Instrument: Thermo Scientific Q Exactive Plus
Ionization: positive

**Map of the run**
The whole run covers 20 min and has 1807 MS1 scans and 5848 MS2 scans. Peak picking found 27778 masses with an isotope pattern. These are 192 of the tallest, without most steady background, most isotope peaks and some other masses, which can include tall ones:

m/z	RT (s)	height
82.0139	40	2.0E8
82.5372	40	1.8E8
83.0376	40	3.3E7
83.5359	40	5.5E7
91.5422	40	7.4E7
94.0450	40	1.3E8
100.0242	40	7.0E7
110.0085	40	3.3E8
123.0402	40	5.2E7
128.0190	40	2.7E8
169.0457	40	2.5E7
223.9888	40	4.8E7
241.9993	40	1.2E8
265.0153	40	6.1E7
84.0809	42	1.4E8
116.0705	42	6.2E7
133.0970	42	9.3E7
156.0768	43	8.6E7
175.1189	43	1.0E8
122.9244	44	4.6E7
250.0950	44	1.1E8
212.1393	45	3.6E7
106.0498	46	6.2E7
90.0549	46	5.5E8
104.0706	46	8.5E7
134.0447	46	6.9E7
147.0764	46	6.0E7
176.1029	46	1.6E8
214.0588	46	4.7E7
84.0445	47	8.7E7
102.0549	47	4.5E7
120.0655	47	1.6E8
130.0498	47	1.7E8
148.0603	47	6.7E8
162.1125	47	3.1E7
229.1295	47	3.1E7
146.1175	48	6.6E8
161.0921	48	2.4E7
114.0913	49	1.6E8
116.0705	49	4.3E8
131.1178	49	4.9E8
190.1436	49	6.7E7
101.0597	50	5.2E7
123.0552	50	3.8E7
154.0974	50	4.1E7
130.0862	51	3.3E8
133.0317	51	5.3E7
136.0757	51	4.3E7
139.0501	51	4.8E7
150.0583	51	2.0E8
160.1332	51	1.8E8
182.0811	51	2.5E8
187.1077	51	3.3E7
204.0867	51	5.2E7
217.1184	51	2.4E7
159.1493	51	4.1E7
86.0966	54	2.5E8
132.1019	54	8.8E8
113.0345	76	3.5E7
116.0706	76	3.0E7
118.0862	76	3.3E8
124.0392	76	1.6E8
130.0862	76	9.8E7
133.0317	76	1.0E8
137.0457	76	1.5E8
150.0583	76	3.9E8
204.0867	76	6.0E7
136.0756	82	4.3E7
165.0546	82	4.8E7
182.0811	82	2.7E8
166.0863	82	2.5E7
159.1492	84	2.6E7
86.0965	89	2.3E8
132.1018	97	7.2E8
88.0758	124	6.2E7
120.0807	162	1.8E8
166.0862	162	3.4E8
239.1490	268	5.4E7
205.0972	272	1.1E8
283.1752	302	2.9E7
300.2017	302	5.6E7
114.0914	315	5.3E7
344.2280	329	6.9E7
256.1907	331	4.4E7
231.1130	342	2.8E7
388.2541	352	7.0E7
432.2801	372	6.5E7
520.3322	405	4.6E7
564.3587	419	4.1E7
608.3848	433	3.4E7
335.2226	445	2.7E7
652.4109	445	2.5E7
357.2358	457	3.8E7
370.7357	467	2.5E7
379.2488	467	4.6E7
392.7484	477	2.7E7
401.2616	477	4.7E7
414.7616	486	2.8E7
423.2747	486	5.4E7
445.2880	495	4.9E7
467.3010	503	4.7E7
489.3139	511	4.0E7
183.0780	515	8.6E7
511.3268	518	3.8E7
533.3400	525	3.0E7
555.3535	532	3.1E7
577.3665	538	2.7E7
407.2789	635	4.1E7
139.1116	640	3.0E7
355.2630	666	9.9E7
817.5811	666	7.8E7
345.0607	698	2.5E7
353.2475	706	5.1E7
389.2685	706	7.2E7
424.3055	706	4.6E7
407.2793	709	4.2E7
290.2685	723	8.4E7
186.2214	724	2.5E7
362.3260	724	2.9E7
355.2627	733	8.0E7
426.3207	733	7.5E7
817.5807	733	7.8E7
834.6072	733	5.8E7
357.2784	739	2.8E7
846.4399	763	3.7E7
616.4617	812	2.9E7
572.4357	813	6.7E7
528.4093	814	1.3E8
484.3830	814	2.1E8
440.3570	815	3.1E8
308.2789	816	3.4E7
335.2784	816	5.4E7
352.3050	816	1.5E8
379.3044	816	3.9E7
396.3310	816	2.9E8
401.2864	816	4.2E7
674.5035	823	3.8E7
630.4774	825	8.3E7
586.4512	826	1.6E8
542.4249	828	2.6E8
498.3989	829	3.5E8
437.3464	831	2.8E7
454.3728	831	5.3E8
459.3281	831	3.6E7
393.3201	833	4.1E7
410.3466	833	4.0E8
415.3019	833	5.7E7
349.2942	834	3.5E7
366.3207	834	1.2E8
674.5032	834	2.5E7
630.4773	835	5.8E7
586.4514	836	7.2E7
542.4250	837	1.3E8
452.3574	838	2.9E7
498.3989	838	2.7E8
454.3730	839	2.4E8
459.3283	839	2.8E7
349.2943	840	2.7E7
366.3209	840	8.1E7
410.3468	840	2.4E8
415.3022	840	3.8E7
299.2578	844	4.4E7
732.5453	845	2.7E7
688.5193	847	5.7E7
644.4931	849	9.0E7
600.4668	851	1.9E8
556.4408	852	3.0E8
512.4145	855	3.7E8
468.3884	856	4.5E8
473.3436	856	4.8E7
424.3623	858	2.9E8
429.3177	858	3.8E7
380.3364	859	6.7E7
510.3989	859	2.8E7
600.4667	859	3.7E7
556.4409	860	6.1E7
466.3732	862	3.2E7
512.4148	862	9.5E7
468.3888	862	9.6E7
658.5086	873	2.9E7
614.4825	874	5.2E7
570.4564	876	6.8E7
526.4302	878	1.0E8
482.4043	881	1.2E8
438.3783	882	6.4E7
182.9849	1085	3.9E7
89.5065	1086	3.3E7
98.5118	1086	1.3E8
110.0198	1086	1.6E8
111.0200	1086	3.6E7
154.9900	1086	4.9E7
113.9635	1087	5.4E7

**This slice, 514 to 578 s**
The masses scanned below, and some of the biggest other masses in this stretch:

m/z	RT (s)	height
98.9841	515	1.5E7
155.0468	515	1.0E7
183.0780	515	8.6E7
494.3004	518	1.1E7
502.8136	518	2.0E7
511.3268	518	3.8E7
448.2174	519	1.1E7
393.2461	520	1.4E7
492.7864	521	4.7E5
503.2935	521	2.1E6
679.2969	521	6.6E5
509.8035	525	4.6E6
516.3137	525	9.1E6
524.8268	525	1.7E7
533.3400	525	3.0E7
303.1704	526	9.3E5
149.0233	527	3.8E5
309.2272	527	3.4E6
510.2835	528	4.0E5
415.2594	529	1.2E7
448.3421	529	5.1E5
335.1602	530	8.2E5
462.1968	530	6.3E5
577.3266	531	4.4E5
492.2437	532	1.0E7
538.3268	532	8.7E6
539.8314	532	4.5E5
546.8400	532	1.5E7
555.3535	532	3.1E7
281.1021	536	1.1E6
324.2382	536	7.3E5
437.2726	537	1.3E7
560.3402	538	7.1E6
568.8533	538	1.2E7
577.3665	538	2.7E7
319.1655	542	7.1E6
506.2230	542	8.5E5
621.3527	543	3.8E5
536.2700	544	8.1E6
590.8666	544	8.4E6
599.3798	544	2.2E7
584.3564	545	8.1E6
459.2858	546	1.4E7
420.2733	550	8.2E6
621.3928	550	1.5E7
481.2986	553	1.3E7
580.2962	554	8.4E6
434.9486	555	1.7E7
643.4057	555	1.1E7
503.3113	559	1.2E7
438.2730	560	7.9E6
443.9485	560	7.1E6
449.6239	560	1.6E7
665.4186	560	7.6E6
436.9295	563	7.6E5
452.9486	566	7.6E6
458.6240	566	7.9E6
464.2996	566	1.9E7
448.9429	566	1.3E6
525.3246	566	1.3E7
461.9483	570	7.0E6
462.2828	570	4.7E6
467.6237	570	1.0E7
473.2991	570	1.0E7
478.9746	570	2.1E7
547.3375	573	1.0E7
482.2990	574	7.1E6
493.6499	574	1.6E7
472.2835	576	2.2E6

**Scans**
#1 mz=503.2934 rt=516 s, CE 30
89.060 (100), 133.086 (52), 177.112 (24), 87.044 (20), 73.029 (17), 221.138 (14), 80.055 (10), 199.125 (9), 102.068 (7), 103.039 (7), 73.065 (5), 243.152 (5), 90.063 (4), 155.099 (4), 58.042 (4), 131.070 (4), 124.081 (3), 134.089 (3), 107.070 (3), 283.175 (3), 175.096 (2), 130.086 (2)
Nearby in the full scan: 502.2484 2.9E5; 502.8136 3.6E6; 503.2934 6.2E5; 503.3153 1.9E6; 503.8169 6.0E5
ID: By mass alone: 103.039 C4H7O3+, 89.060 C4H9O2+, 87.044 C4H7O2+, 73.029 C3H5O2+. The spectrum may be mixed.

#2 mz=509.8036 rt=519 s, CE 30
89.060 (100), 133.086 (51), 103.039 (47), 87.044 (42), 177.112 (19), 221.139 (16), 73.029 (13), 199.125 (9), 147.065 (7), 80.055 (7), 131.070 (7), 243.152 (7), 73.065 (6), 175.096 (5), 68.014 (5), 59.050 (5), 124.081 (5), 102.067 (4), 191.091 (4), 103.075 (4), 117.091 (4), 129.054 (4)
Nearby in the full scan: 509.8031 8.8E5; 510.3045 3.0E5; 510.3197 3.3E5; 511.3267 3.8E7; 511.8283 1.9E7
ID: Likely multiply charged ion. Another ion of the same compound would help confirm this.

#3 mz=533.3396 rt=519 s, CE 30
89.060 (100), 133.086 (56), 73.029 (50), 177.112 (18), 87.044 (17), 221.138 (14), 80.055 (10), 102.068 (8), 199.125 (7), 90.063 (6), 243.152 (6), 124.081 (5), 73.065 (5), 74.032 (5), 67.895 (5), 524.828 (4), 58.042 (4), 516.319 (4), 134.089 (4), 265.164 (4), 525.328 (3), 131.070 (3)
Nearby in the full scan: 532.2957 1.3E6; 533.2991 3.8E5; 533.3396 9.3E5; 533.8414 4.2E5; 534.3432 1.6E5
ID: By mass alone: 89.060 C4H9O2+, 87.044 C4H7O2+, 73.065 C4H9O+, 73.029 C3H5O2+.

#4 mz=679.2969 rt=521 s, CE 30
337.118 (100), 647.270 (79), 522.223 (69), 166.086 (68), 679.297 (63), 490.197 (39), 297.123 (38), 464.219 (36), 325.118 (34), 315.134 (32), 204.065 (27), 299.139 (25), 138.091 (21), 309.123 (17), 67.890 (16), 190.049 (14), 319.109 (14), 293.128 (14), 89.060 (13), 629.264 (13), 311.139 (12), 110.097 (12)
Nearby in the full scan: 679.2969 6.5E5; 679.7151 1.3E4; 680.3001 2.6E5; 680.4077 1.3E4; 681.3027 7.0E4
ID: Tentatively Hv-NCC-1, COC(=O)C1C(=O)c2c([nH]c(Cc3[nH]c(C=O)c(C)c3CCO)c2C)C1c1[nH]c(CC2NC(=O)C(C(O)CO)=C2C)c(C)c1CCC(=O)O (C35H42N4O10, [M+H]+).
Possible structures for C35H42N4O10 [M+H]+ (probability): Hv-NCC-1, COC(=O)C1C(=O)c2c([nH]c(Cc3[nH]c(C=O)c(C)c3CCO)c2C)C1c1[nH]c(CC2NC(=O)C(C(O)CO)=C2C)c(C)c1CCC(=O)O, p=0.57 | none of these, p=0.43
Assigned peaks: 110.097 = C7H12N+ | 138.091 = C8H12NO+ | 166.086 = C9H12NO2+ | 190.049 = C10H8NO3+ | 204.065 = C11H10NO3+ | 293.128 = C18H17N2O2+ | 297.123 = C17H17N2O3+ | 299.139 = C17H19N2O3+ | 309.123 = C18H17N2O3+ | 311.139 = C18H19N2O3+ | 315.134 = C17H19N2O4+ | 325.118 = C18H17N2O4+ | 337.118 = C19H17N2O4+ | 490.197 = C27H28N3O6+ | 522.223 = C28H32N3O7+ | 647.270 = C34H39N4O9+ loss of CH4O | 679.297 = precursor

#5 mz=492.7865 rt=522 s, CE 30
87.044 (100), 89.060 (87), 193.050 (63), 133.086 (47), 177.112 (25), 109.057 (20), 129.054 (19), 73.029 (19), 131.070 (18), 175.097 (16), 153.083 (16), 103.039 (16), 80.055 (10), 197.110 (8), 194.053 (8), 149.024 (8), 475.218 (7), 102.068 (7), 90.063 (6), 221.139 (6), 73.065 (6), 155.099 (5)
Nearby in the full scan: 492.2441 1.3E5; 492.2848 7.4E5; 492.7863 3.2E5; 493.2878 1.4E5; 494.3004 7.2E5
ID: By mass alone: 131.070 C6H11O3+, 129.054 C6H9O3+, 103.039 C4H7O3+, 89.060 C4H9O2+, 87.044 C4H7O2+, 73.065 C4H9O+, 73.029 C3H5O2+. The spectrum may be mixed.

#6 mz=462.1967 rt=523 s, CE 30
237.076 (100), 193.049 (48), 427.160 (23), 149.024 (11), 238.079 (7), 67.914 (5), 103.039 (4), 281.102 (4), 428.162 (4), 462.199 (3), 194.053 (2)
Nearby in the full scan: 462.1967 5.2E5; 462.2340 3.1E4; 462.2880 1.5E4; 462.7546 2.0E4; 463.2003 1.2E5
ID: Ion C20H32NO11+, likely [M+NH4]+ of C20H28O11; structure open.
Assigned peaks: 103.039 = C4H7O3+ | 149.024 = C8H5O3+ | 193.049 = C10H9O4+ | 237.076 = C12H13O5+ | 281.102 = C14H17O6+ | 427.160 = C20H27O10+ loss of H2O + NH3 | 462.199 = precursor

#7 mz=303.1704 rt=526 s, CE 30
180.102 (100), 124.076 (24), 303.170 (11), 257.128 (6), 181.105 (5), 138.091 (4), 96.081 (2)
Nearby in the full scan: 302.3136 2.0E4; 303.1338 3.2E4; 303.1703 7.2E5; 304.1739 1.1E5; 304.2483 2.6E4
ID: Tentative composition C17H23N2O3+.
Assigned peaks: 124.076 = C7H10NO+ | 138.091 = C8H12NO+ | 180.102 = C10H14NO2+ | 257.128 = C15H17N2O2+ loss of C2H6O | 303.170 = precursor

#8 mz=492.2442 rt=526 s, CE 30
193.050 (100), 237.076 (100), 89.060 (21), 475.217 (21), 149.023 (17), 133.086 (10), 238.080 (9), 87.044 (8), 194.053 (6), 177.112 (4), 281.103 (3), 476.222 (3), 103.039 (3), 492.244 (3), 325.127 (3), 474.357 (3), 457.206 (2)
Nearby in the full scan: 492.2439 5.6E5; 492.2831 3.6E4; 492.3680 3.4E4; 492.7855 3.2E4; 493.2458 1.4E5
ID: Ion C22H38NO11+, likely [M+NH4]+ of C22H34O11; structure open. Likely class: Benzene and substituted derivatives.
Assigned peaks: 87.044 = C4H7O2+ | 89.060 = C4H9O2+ | 149.023 = C8H5O3+ | 193.050 = C10H9O4+ | 237.076 = C12H13O5+ | 475.217 = C22H35O11+ loss of NH3 | 492.244 = precursor

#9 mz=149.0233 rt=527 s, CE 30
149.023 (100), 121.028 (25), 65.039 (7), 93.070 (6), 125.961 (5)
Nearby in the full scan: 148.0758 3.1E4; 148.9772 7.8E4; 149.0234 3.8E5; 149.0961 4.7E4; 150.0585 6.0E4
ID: The ion is C8H5O3+. Possibly formed in the source.
Assigned peaks: 65.039 = C5H5+ loss of C3O3 | 121.028 = C7H5O2+ loss of CO | 149.023 = precursor

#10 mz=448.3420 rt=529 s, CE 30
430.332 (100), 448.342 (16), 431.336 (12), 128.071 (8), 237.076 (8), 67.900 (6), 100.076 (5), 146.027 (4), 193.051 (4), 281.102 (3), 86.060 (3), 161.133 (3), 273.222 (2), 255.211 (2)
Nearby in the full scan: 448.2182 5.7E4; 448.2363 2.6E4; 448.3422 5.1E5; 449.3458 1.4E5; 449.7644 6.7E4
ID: The ion is C27H46NO4+.
Assigned peaks: 100.076 = C5H10NO+ | 128.071 = C6H10NO2+ | 430.332 = C27H44NO3+ loss of H2O | 448.342 = precursor

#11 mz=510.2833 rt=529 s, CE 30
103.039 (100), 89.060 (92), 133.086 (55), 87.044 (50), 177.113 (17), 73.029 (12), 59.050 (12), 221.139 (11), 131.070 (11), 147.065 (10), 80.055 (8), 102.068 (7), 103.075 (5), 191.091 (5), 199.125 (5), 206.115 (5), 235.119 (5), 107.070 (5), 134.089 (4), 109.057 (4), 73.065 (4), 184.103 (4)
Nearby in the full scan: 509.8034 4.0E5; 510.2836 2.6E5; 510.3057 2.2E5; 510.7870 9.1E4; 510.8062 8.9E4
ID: Ranked ion formulas (unconfirmed): C23H45NO9P+, score 0.68; C30H40NO6+, score 0.08. The first would be C23H44NO9P as [M+H]+. Assuming C23H45NO9P+: assigned ions: 235.119 C10H19O6+, 221.139 C10H21O5+, 191.091 C8H15O5+, 177.113 C8H17O4+, 147.065 C6H11O4+, 131.070 C6H11O3+, 107.070 C4H11O3+, 103.075 C5H11O2+, 103.039 C4H7O3+, 89.060 C4H9O2+, 87.044 C4H7O2+, 73.029 C3H5O2+, 59.050 C3H7O+. The spectrum may be mixed.

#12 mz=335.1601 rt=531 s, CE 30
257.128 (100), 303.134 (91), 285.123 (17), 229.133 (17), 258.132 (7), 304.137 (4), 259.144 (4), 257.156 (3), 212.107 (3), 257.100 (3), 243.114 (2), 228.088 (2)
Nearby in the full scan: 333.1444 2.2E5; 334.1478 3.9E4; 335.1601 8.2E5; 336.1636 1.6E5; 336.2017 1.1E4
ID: Ion C17H23N2O5+, likely [M+H]+ of C17H22N2O5; structure open.
Assigned peaks: 229.133 = C14H17N2O+ | 257.128 = C15H17N2O2+ loss of C2H6O3 | 285.123 = C16H17N2O3+ | 303.134 = C16H19N2O4+ loss of CH4O

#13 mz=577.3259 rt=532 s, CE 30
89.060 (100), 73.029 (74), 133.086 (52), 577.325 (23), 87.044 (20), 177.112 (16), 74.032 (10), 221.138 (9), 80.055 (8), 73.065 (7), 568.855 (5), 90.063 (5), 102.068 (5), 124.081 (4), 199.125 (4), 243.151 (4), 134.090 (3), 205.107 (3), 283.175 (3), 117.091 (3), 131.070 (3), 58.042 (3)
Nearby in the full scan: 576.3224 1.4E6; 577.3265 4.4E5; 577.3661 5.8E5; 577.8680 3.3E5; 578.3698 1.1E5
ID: Ion C24H50NO14+, likely [M+NH4]+ of C24H46O14; structure open. The selected precursor is its M+1 isotope peak. The spectrum may be mixed.

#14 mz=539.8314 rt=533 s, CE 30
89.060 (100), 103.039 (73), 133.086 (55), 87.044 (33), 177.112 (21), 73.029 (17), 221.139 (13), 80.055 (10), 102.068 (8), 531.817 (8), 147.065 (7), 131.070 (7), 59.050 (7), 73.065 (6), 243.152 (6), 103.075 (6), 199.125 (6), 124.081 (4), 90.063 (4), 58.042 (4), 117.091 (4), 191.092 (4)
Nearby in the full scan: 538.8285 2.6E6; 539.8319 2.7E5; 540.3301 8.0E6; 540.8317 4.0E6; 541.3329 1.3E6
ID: By mass alone: 131.070 C6H11O3+, 103.075 C5H11O2+, 103.039 C4H7O3+, 89.060 C4H9O2+, 87.044 C4H7O2+, 73.065 C4H9O+, 73.029 C3H5O2+, 59.050 C3H7O+. The spectrum may be mixed.

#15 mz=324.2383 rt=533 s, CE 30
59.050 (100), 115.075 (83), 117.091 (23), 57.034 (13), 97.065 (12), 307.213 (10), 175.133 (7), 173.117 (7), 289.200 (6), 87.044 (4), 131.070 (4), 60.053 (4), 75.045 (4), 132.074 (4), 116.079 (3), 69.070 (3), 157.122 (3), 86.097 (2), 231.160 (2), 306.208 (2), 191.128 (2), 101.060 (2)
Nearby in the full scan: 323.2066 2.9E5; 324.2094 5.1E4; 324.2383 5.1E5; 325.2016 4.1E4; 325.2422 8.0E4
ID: Ion C15H34NO6+, likely [M+NH4]+ of C15H30O6; structure open.
Assigned peaks: 57.034 = C3H5O+ | 59.050 = C3H7O+ | 75.045 = C3H7O2+ | 87.044 = C4H7O2+ | 97.065 = C6H9O+ | 115.075 = C6H11O2+ | 117.091 = C6H13O2+ | 131.070 = C6H11O3+ | 173.117 = C9H17O3+ | 175.133 = C9H19O3+ | 289.200 = C15H29O5+ loss of H2O + NH3

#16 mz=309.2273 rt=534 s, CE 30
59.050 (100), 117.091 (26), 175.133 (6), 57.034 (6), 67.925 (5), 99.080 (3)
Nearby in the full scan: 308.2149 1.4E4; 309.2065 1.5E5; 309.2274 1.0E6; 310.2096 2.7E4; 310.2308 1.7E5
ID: Ion C15H33O6+, likely [M+H]+ of C15H32O6; structure open.
Possible structures for C15H32O6 [M+H]+ (probability): PPG (5), CC(O)COC(C)COC(C)COC(C)COC(C)CO, p=0.28 | CC(O)COCC(C)OC(C)COCC(C)OC(C)CO, p=0.08 | CC(O)COC(C)COCC(C)OCC(C)OCC(C)O, p=0.04 | OCCCOCCCOCCCOCCCOCCCO, p=0.03 | none of these, p=0.57
Assigned peaks: 57.034 = C3H5O+ | 59.050 = C3H7O+ | 117.091 = C6H13O2+ | 175.133 = C9H19O3+

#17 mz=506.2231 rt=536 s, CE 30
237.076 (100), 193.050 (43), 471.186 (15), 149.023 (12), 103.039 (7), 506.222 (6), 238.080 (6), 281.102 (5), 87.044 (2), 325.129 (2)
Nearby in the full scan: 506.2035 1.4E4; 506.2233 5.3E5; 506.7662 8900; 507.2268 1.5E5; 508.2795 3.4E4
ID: Ion C22H36NO12+, likely [M+NH4]+ of C22H32O12; structure open.
Assigned peaks: 103.039 = C4H7O3+ | 149.023 = C8H5O3+ | 193.050 = C10H9O4+ | 237.076 = C12H13O5+ | 281.102 = C14H17O6+ | 471.186 = C22H31O11+ loss of H2O + NH3 | 506.222 = precursor

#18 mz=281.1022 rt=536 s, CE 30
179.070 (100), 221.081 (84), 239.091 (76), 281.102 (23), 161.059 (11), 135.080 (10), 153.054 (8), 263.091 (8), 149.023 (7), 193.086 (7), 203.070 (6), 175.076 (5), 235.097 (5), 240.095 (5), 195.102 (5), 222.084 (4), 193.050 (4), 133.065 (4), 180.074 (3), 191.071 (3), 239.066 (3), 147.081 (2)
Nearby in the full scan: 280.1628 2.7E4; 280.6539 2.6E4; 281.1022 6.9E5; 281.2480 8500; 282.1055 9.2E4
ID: The ion is C14H17O6+. Possibly formed in the source.
Assigned peaks: 135.080 = C9H11O+ | 149.023 = C8H5O3+ | 153.054 = C8H9O3+ | 161.059 = C10H9O2+ | 175.076 = C11H11O2+ | 179.070 = C10H11O3+ | 193.050 = C10H9O4+ loss of C4H8O2 | 193.086 = C11H13O3+ loss of C3H4O3 | 195.102 = C11H15O3+ loss of C3H2O3 | 203.070 = C12H11O3+ loss of C2H6O3 | 221.081 = C12H13O4+ loss of C2H4O2 | 235.097 = C13H15O4+ loss of CH2O2 | 239.091 = C12H15O5+ loss of C2H2O | 263.091 = C14H15O5+ loss of H2O | 281.102 = precursor

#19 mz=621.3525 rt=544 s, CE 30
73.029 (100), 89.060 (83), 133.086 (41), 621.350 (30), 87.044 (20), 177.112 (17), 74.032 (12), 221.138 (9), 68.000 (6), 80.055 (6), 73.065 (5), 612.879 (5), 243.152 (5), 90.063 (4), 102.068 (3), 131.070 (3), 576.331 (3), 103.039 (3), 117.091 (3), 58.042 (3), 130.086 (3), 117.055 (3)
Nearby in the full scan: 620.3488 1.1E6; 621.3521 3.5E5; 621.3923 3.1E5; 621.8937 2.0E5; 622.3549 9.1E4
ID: Ion C26H54NO15+, likely [M+NH4]+ of C26H50O15; structure open. Likely class: Carboxylic acids and derivatives. The selected precursor is its M+1 isotope peak. The spectrum may be mixed.

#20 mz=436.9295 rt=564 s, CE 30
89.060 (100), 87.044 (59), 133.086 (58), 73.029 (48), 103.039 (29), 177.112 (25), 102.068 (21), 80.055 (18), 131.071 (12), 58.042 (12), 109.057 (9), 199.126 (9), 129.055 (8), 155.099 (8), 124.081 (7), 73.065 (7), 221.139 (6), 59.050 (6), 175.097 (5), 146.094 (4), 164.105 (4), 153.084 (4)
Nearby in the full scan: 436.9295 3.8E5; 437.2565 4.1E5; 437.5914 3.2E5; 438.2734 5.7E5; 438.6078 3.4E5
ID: By mass alone: 131.071 C6H11O3+, 129.055 C6H9O3+, 103.039 C4H7O3+, 89.060 C4H9O2+, 87.044 C4H7O2+, 73.065 C4H9O+, 73.029 C3H5O2+, 59.050 C3H7O+. The spectrum may be mixed.

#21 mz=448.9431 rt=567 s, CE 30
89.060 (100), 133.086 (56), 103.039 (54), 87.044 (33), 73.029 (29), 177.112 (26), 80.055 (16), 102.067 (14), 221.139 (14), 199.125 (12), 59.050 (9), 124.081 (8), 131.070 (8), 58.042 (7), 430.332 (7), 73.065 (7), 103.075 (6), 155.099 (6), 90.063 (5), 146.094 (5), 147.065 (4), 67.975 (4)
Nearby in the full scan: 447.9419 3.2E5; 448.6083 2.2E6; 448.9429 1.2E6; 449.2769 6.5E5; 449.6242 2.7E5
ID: By mass alone: 131.070 C6H11O3+, 103.075 C5H11O2+, 103.039 C4H7O3+, 89.060 C4H9O2+, 87.044 C4H7O2+, 73.065 C4H9O+, 73.029 C3H5O2+, 59.050 C3H7O+. The spectrum may be mixed.

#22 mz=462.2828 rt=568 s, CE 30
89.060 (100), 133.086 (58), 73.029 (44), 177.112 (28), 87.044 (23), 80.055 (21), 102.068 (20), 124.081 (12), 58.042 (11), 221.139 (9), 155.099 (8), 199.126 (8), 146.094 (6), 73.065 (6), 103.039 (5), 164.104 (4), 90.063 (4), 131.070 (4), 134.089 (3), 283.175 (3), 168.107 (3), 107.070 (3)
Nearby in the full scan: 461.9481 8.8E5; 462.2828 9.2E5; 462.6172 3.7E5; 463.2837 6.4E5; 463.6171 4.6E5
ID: By mass alone: 103.039 C4H7O3+, 89.060 C4H9O2+, 87.044 C4H7O2+, 73.065 C4H9O+, 73.029 C3H5O2+. The spectrum may be mixed.

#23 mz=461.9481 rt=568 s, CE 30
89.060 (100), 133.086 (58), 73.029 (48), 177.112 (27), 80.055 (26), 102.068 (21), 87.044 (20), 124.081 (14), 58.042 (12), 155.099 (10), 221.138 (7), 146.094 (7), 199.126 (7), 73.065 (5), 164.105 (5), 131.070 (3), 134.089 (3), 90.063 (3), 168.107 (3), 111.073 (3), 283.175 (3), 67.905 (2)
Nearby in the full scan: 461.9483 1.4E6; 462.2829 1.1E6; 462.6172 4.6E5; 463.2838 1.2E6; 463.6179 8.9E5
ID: Likely multiply charged ion. Another ion of the same compound would help confirm this. The spectrum may be mixed.

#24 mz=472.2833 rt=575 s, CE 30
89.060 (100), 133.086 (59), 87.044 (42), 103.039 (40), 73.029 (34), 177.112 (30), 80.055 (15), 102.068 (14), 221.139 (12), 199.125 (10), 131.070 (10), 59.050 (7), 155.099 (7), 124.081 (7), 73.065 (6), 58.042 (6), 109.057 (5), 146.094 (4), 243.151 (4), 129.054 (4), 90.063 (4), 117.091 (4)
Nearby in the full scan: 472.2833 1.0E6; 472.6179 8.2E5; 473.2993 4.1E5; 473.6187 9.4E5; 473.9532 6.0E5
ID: Ranked ion formulas (unconfirmed): C24H43NO6P+, score 0.20. By mass alone: 131.070 C6H11O3+, 103.039 C4H7O3+, 89.060 C4H9O2+, 87.044 C4H7O2+, 73.065 C4H9O+, 73.029 C3H5O2+, 59.050 C3H7O+. The spectrum may be mixed.

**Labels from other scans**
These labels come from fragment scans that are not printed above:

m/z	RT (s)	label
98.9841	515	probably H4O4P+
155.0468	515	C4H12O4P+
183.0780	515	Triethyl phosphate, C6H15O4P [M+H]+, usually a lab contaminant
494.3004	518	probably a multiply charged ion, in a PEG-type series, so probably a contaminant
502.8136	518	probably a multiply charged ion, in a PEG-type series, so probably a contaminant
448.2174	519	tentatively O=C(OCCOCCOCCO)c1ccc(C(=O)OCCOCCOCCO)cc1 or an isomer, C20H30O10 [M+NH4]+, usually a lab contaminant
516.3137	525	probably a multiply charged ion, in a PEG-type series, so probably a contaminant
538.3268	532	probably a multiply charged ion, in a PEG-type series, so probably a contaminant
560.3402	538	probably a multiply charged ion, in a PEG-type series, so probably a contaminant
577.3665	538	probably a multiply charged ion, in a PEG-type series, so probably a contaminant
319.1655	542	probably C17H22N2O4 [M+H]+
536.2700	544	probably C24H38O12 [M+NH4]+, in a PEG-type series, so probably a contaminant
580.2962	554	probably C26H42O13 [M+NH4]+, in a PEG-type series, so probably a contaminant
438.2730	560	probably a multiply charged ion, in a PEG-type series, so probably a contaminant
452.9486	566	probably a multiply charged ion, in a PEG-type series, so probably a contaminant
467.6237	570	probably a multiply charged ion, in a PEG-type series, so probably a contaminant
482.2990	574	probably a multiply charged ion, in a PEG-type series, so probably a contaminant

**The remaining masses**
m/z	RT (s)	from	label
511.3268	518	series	likely an ethoxylated polymer, in a series 44.026 Da apart in neutral mass
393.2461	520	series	likely an ethoxylated polymer, in a series 44.026 Da apart in neutral mass
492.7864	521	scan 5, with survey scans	probably an isotope peak of 492.2849
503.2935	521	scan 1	unknown
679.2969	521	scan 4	tentatively Hv-NCC-1, C35H42N4O10 [M+H]+
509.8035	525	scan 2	probably a multiply charged ion, in a PEG-type series, so probably a contaminant
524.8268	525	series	likely an ethoxylated polymer, in a series 44.026 Da apart in neutral mass
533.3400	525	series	likely an ethoxylated polymer, in a series 44.026 Da apart in neutral mass
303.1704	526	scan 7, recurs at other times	tentatively C17H23N2O3+ (perhaps background, or a peak's tail)
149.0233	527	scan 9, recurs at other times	C8H5O3+ (perhaps background, or a peak's tail)
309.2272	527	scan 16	probably C15H32O6 [M+H]+
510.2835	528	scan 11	unknown
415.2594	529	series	likely an ethoxylated polymer, in a series 44.026 Da apart in neutral mass
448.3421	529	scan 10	C27H46NO4+
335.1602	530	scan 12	probably C17H22N2O5 [M+H]+
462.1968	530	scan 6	probably C20H28O11 [M+NH4]+
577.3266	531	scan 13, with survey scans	probably an isotope peak of 576.3224
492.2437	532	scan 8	probably C22H34O11 [M+NH4]+, in a PEG-type series, so probably a contaminant
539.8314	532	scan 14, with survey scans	probably an isotope peak of 538.3268
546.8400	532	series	likely an ethoxylated polymer, in a series 44.026 Da apart in neutral mass
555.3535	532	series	likely an ethoxylated polymer, in a series 44.026 Da apart in neutral mass
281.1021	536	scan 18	C14H17O6+
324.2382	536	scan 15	probably C15H30O6 [M+NH4]+
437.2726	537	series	likely an ethoxylated polymer, in a series 44.026 Da apart in neutral mass
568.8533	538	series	likely an ethoxylated polymer, in a series 44.026 Da apart in neutral mass
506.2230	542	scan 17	probably C22H32O12 [M+NH4]+
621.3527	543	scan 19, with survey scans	probably an isotope peak of 620.3490
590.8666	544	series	likely an ethoxylated polymer, in a series 44.026 Da apart in neutral mass
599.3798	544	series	likely an ethoxylated polymer, in a series 44.026 Da apart in neutral mass
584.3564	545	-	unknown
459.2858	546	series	likely an ethoxylated polymer, in a series 44.026 Da apart in neutral mass
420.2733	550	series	likely an ethoxylated polymer, in a series 44.026 Da apart in neutral mass
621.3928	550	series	likely an ethoxylated polymer, in a series 44.026 Da apart in neutral mass
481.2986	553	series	likely an ethoxylated polymer, in a series 44.026 Da apart in neutral mass
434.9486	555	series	likely an ethoxylated polymer, in a series 44.026 Da apart in neutral mass
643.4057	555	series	likely an ethoxylated polymer, in a series 44.026 Da apart in neutral mass
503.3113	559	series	likely an ethoxylated polymer, in a series 44.026 Da apart in neutral mass
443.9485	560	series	likely an ethoxylated polymer, in a series 44.026 Da apart in neutral mass
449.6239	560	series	likely an ethoxylated polymer, in a series 44.026 Da apart in neutral mass
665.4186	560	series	likely an ethoxylated polymer, in a series 44.026 Da apart in neutral mass
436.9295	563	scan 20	unknown
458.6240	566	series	likely an ethoxylated polymer, in a series 44.026 Da apart in neutral mass
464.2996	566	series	likely an ethoxylated polymer, in a series 44.026 Da apart in neutral mass
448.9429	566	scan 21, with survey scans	probably an isotope peak of 448.6085
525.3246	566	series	likely an ethoxylated polymer, in a series 44.026 Da apart in neutral mass
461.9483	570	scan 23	probably a multiply charged ion, in a PEG-type series, so probably a contaminant
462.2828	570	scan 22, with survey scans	probably an isotope peak of 461.9483
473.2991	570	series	likely an ethoxylated polymer, in a series 44.026 Da apart in neutral mass
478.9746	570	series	likely an ethoxylated polymer, in a series 44.026 Da apart in neutral mass
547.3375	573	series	likely an ethoxylated polymer, in a series 44.026 Da apart in neutral mass
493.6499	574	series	likely an ethoxylated polymer, in a series 44.026 Da apart in neutral mass
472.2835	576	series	likely an ethoxylated polymer, in a series 44.026 Da apart in neutral mass